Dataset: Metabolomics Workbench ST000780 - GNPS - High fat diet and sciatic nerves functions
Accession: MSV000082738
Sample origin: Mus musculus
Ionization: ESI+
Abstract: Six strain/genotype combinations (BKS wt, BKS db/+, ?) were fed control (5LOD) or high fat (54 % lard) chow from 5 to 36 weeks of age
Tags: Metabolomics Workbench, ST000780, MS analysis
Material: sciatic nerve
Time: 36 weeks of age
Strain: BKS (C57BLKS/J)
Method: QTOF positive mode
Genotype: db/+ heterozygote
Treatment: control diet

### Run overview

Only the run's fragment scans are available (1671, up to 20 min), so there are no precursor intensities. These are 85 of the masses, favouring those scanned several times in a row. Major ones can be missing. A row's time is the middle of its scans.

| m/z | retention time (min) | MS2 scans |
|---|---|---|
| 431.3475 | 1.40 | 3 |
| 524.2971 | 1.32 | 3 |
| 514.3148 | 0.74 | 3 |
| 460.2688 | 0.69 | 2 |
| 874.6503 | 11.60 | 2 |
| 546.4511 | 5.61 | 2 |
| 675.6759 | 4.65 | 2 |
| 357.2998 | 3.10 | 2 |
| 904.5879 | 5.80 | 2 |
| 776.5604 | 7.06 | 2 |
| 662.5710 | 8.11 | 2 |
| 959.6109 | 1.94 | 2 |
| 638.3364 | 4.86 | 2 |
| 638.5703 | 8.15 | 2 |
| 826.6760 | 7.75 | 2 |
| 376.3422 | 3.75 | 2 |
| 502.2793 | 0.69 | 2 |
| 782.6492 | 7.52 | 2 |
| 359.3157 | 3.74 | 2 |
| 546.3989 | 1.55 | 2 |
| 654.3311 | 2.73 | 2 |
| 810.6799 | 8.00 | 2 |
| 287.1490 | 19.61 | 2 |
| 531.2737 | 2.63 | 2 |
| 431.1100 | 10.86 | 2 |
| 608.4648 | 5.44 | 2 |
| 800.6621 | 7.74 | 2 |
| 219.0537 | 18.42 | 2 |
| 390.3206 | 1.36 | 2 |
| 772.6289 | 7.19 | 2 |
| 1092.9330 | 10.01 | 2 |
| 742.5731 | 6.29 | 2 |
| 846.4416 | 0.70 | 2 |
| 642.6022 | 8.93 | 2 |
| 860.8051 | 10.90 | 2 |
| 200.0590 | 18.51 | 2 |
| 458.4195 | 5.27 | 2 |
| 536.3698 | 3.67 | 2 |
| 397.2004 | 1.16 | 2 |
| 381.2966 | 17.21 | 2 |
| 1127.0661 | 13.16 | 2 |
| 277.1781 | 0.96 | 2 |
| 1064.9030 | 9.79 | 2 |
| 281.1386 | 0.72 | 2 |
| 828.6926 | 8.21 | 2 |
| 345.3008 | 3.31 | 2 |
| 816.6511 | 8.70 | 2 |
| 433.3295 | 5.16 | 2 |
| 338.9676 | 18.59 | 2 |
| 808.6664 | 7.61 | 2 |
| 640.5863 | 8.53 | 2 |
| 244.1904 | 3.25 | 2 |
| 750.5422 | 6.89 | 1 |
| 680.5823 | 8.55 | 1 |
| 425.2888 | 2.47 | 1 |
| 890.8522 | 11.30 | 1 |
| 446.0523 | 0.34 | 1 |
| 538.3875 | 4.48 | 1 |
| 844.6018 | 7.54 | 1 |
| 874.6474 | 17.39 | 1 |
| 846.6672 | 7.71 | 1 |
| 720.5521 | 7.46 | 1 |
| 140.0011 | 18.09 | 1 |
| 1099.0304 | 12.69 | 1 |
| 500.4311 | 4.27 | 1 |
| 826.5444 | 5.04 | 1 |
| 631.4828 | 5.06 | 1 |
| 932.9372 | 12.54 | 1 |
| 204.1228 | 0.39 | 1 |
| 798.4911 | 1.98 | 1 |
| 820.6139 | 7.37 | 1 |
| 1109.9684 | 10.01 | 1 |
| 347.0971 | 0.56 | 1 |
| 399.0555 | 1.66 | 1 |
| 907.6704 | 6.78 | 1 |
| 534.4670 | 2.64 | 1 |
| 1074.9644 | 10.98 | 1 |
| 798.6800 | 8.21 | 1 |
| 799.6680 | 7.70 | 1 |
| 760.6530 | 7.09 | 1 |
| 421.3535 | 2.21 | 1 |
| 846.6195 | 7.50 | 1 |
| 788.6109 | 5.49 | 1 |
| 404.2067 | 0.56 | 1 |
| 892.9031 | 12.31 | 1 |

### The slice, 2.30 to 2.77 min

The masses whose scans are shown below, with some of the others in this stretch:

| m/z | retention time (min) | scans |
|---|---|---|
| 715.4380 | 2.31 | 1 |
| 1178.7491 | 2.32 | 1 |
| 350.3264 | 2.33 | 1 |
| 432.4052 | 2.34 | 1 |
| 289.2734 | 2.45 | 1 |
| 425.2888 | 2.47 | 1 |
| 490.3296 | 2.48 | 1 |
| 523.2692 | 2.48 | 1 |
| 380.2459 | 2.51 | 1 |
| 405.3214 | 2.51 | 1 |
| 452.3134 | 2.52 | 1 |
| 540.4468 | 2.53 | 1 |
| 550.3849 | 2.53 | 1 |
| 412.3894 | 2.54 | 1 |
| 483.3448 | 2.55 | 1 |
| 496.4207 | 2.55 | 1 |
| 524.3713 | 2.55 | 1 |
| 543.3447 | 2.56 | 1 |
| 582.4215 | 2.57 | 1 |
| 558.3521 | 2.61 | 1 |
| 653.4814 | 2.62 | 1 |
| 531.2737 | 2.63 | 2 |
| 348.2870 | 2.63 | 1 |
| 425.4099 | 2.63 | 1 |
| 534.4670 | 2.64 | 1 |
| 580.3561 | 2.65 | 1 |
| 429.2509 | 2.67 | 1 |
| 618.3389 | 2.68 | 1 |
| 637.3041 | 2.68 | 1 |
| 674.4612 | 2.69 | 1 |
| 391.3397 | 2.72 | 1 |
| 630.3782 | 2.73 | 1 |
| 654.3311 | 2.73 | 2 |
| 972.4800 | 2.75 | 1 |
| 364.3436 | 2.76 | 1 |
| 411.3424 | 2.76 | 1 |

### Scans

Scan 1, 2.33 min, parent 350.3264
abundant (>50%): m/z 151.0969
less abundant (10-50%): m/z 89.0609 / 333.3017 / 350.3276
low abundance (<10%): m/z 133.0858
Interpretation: Tentatively 2-[2-(2-tridecoxyethoxy)ethoxy]ethanol, CCCCCCCCCCCCCOCCOCCOCCO or a related isomer (C19H40O4, [M+NH4]+).
Peak formulas, by exact mass: 151.0969 = C6H15O4+ | 333.3017 = C19H41O4+ (NH3 lost) | 350.3276 = C19H44NO4+ (precursor)

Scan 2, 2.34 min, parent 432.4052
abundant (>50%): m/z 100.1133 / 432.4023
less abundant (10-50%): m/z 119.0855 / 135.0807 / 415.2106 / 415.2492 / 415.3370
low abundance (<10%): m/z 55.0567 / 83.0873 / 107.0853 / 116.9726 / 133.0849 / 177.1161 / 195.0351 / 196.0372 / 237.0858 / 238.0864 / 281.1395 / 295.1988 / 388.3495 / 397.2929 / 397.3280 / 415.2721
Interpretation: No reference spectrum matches. No confident formula. Small ions: 119.0855 C9H11+, 100.1133 C6H14N+.

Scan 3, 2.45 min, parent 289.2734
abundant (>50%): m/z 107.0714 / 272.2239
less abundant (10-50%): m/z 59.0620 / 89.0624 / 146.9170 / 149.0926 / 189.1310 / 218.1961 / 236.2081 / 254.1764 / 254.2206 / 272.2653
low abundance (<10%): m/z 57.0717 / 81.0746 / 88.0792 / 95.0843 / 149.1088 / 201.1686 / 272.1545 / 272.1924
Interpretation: Best ion formula, uncertain: C17H37O3+.

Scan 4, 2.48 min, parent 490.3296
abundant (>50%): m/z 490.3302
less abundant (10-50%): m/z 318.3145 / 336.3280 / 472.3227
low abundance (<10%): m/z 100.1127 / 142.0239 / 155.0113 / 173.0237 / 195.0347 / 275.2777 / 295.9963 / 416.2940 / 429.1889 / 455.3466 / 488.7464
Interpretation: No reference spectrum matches. Ranked ion formulas (unconfirmed): C32H44NO3+ 0.54; C25H49NO6P+ 0.43. Top candidate: [M+H]+ of C32H43NO3. Assuming C32H44NO3+: assigned product ions: 472.3227 C32H42NO2+, 416.2940 C29H38NO+. Precursor loses H2O to 472.3227.

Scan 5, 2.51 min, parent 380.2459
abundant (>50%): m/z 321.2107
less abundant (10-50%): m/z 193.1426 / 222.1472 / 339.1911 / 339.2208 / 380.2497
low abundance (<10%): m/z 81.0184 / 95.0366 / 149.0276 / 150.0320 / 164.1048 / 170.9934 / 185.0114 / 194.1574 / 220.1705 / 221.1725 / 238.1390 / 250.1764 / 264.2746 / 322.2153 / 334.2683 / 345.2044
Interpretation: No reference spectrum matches. Ranked ion formulas (unconfirmed): C18H38NO5S+ 0.35.

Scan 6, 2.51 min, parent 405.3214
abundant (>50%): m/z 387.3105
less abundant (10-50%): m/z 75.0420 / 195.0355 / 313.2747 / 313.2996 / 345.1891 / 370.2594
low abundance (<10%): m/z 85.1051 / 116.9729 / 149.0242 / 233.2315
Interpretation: Best ion formula, uncertain: C22H45O6+. Another ion of the same compound would help confirm this.
Peak formulas, by exact mass: 313.2747 = C19H37O3+ (C3H8O3 lost) | 387.3105 = C22H43O5+ (H2O lost)

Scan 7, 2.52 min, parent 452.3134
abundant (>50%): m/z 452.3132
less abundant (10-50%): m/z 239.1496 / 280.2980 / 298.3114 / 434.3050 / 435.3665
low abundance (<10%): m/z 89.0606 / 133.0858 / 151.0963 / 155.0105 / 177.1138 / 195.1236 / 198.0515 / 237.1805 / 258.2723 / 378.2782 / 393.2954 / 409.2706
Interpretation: Composition C22H47NO6P+; not identified further.

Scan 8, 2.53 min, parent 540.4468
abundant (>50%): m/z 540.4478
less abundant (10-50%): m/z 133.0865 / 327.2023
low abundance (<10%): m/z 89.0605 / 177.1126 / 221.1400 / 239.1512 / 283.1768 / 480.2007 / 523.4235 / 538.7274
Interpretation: Likely formula C28H58O8 ([M+NH4]+, ion C28H62NO8+).
Ranked candidates for C28H58O8 [M+NH4]+: CCCCCCCCCCCCCCOCCOCCOCCOCCOCCOCCOCCO: 0.26 | CCCCCCCCCCCCC(C)OCCOCCOCCOCCOCCOCCOCCO (in silico): 0.06 | not listed: 0.68
Peak formulas, by exact mass: 327.2023 = C14H31O8+ | 523.4235 = C28H59O8+ (NH3 lost) | 540.4478 = C28H62NO8+ (precursor)

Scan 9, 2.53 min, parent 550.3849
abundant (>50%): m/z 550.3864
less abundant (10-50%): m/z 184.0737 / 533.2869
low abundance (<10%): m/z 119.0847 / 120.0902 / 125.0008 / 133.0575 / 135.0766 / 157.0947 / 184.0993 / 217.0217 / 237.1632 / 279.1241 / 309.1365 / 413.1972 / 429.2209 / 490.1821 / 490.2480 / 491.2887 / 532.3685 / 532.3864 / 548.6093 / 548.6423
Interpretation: Likely the lipid LPC 20:1 (C28H56NO7P, [M+H]+).
Peak formulas, by exact mass: 119.0847 = C9H11+ | 125.0008 = C2H6O4P+ | 184.0737 = C5H15NO4P+ | 550.3864 = C28H57NO7P+ (precursor)

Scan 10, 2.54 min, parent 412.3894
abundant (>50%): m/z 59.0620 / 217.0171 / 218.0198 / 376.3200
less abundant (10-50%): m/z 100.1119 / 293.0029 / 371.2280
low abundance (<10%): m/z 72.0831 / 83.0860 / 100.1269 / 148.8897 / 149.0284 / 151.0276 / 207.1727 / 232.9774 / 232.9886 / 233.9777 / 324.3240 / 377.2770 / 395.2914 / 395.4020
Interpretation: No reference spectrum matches. No confident formula. Small ions: 100.1119 C6H14N+, 83.0860 C6H11+.

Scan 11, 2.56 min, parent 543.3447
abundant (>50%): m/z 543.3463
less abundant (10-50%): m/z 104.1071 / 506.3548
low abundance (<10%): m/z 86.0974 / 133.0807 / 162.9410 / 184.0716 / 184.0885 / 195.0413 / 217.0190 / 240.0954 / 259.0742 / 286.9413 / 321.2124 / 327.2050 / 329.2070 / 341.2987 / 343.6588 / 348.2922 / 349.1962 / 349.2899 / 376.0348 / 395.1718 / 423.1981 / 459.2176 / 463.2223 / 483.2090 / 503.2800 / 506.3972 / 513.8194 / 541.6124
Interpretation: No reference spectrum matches. No confident formula. Small ions: 104.1071 C5H14NO+, 86.0974 C5H12N+.

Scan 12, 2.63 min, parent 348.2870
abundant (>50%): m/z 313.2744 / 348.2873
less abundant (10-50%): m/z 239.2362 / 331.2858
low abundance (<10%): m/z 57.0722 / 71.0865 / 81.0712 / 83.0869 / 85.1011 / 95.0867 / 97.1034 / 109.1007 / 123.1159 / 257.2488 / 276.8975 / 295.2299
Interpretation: A weak lead: NAE 18:1, C20H39NO2, [M+Na]+. Another ion of the same compound would help confirm this.
Peak formulas, by exact mass: 71.0865 = C5H11+ | 95.0867 = C7H11+ | 109.1007 = C8H13+ | 239.2362 = C16H31O+ | 257.2488 = C16H33O2+ (C4H6NNa lost) | 348.2873 = C20H39NNaO2+ (precursor)

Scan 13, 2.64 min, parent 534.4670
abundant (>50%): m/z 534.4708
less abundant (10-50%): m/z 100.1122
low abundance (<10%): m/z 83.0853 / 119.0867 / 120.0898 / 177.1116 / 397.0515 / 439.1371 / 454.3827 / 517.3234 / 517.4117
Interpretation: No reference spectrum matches. No confident formula. Small ions: 119.0867 C9H11+, 100.1122 C6H14N+, 83.0853 C6H11+.

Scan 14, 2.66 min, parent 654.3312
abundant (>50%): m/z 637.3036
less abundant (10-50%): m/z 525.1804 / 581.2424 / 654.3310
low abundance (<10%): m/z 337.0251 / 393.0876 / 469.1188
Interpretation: Tentatively CC(C)(C)c1ccc(OP2(=O)OCC3(CO2)COP(=O)(Oc2ccc(C(C)(C)C)cc2C(C)(C)C)OC3)c(C(C)(C)C)c1 (C33H50O8P2, [M+NH4]+).
Ranked candidates for C33H50O8P2 [M+NH4]+: CC(C)(C)c1ccc(OP2(=O)OCC3(CO2)COP(=O)(Oc2ccc(C(C)(C)C)cc2C(C)(C)C)OC3)c(C(C)(C)C)c1: 0.63 | not listed: 0.37
Peak formulas, by exact mass: 393.0876 = C15H23O8P2+ | 525.1804 = C25H35O8P2+ | 581.2424 = C29H43O8P2+ (C4H11N lost) | 637.3036 = C33H51O8P2+ (NH3 lost) | 654.3310 = C33H54NO8P2+ (precursor)

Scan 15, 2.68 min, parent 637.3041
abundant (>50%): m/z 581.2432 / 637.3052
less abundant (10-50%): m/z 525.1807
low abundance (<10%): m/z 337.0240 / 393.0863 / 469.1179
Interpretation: Elutes with scan 14, and the two masses fit one molecule, C33H50O8P2, as [M+NH4]+ there and [M+H]+ here. So this ion is probably C33H51O8P2+.
Peak formulas, by exact mass: 337.0240 = C11H15O8P2+ | 393.0863 = C15H23O8P2+ | 469.1179 = C21H27O8P2+ | 525.1807 = C25H35O8P2+ | 581.2432 = C29H43O8P2+ (C4H8 lost) | 637.3052 = C33H51O8P2+ (precursor)

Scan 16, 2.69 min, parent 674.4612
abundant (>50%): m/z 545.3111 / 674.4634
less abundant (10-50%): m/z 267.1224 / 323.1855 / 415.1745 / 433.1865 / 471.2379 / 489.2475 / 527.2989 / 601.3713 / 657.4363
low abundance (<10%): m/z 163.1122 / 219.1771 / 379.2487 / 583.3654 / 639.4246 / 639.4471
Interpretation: [M+NH4]+ of C39H60O8, probably CC(C)(C)c1cc(CCC(=O)OCC(CO)(CO)COC(=O)CCc2cc(C(C)(C)C)c(O)c(C(C)(C)C)c2)cc(C(C)(C)C)c1O. Class: Benzene and substituted derivatives.
Ranked candidates for C39H60O8 [M+NH4]+: CC(C)(C)c1cc(CCC(=O)OCC(CO)(CO)COC(=O)CCc2cc(C(C)(C)C)c(O)c(C(C)(C)C)c2)cc(C(C)(C)C)c1O: 0.71 | not listed: 0.29
Peak formulas, by exact mass: 267.1224 = C14H19O5+ | 323.1855 = C18H27O5+ | 379.2487 = C22H35O5+ | 433.1865 = C23H29O8+ | 489.2475 = C27H37O8+ | 545.3111 = C31H45O8+ | 601.3713 = C35H53O8+ (C4H11N lost) | 639.4246 = C39H59O7+ (H2O + NH3 lost) | 657.4363 = C39H61O8+ (NH3 lost) | 674.4634 = C39H64NO8+ (precursor)

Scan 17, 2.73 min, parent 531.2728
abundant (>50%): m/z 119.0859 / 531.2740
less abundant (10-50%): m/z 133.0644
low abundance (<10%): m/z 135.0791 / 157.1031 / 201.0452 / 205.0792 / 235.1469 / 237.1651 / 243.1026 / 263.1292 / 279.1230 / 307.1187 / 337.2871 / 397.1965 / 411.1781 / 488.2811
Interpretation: Best ion formula, uncertain: C33H39O6+. Another ion of the same compound would help confirm this.
Peak formulas, by exact mass: 119.0859 = C9H11+ | 133.0644 = C9H9O+ | 263.1292 = C15H19O4+ | 307.1187 = C16H19O6+ | 397.1965 = C31H25+ | 531.2740 = C33H39O6+ (precursor)

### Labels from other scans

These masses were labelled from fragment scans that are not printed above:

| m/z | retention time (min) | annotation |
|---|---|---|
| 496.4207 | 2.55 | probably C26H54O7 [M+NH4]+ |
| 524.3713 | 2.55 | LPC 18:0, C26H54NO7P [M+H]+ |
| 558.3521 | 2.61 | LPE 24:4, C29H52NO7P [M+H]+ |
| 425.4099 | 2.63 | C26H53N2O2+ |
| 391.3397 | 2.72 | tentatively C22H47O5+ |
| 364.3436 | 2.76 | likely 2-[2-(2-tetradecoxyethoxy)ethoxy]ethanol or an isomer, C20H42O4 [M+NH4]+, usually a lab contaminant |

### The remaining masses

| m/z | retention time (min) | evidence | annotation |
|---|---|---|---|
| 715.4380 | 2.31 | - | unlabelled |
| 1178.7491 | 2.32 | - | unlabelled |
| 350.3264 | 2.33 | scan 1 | tentatively 2-[2-(2-tridecoxyethoxy)ethoxy]ethanol or an isomer, C19H40O4 [M+NH4]+, usually a lab contaminant |
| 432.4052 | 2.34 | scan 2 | unlabelled |
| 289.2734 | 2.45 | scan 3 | tentatively C17H37O3+, in a PEG-type series, so probably a contaminant |
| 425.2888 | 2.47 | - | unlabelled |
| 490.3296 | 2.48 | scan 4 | unlabelled |
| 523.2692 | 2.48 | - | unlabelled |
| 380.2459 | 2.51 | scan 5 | unlabelled |
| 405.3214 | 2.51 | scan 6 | tentatively C22H45O6+ |
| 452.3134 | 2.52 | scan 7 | probably C22H47NO6P+ |
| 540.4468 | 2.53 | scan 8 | probably C28H58O8 [M+NH4]+ |
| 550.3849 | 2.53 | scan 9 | likely LPC 20:1, C28H56NO7P [M+H]+ |
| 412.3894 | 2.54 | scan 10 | unlabelled |
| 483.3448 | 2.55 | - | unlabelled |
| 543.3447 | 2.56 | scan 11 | unlabelled |
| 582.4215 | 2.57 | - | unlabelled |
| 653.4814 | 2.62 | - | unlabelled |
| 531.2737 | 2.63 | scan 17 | tentatively C33H39O6+ |
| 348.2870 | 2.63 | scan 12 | tentatively NAE 18:1, C20H39NO2 [M+Na]+ |
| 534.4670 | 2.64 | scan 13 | unlabelled |
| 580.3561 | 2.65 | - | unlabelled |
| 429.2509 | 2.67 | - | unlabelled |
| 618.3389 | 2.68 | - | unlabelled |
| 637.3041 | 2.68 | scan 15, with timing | probably [M+H]+ of the molecule that gives 654.3311 (C33H50O8P2), usually a lab contaminant |
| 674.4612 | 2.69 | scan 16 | likely CC(C)(C)c1cc(CCC(=O)OCC(CO)(CO)COC(=O)CCc2cc(C(C)(C)C)c(O)c(C(C)(C)C)c2)cc(C(C)(C)C)c1O, C39H60O8 [M+NH4]+, usually a lab contaminant |
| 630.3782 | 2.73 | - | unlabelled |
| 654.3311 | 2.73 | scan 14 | tentatively CC(C)(C)c1ccc(OP2(=O)OCC3(CO2)COP(=O)(Oc2ccc(C(C)(C)C)cc2C(C)(C)C)OC3)c(C(C)(C)C)c1, C33H50O8P2 [M+NH4]+, usually a lab contaminant |
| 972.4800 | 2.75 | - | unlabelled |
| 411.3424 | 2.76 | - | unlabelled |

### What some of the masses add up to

- At 2.73 min, 2 masses probably come from one molecule, tentatively CC(C)(C)c1ccc(OP2(=O)OCC3(CO2)COP(=O)(Oc2ccc(C(C)(C)C)cc2C(C)(C)C)OC3)c(C(C)(C)C)c1 (C33H50O8P2), usually a lab contaminant: 654.3311 [M+NH4]+ and 637.3041 [M+H]+.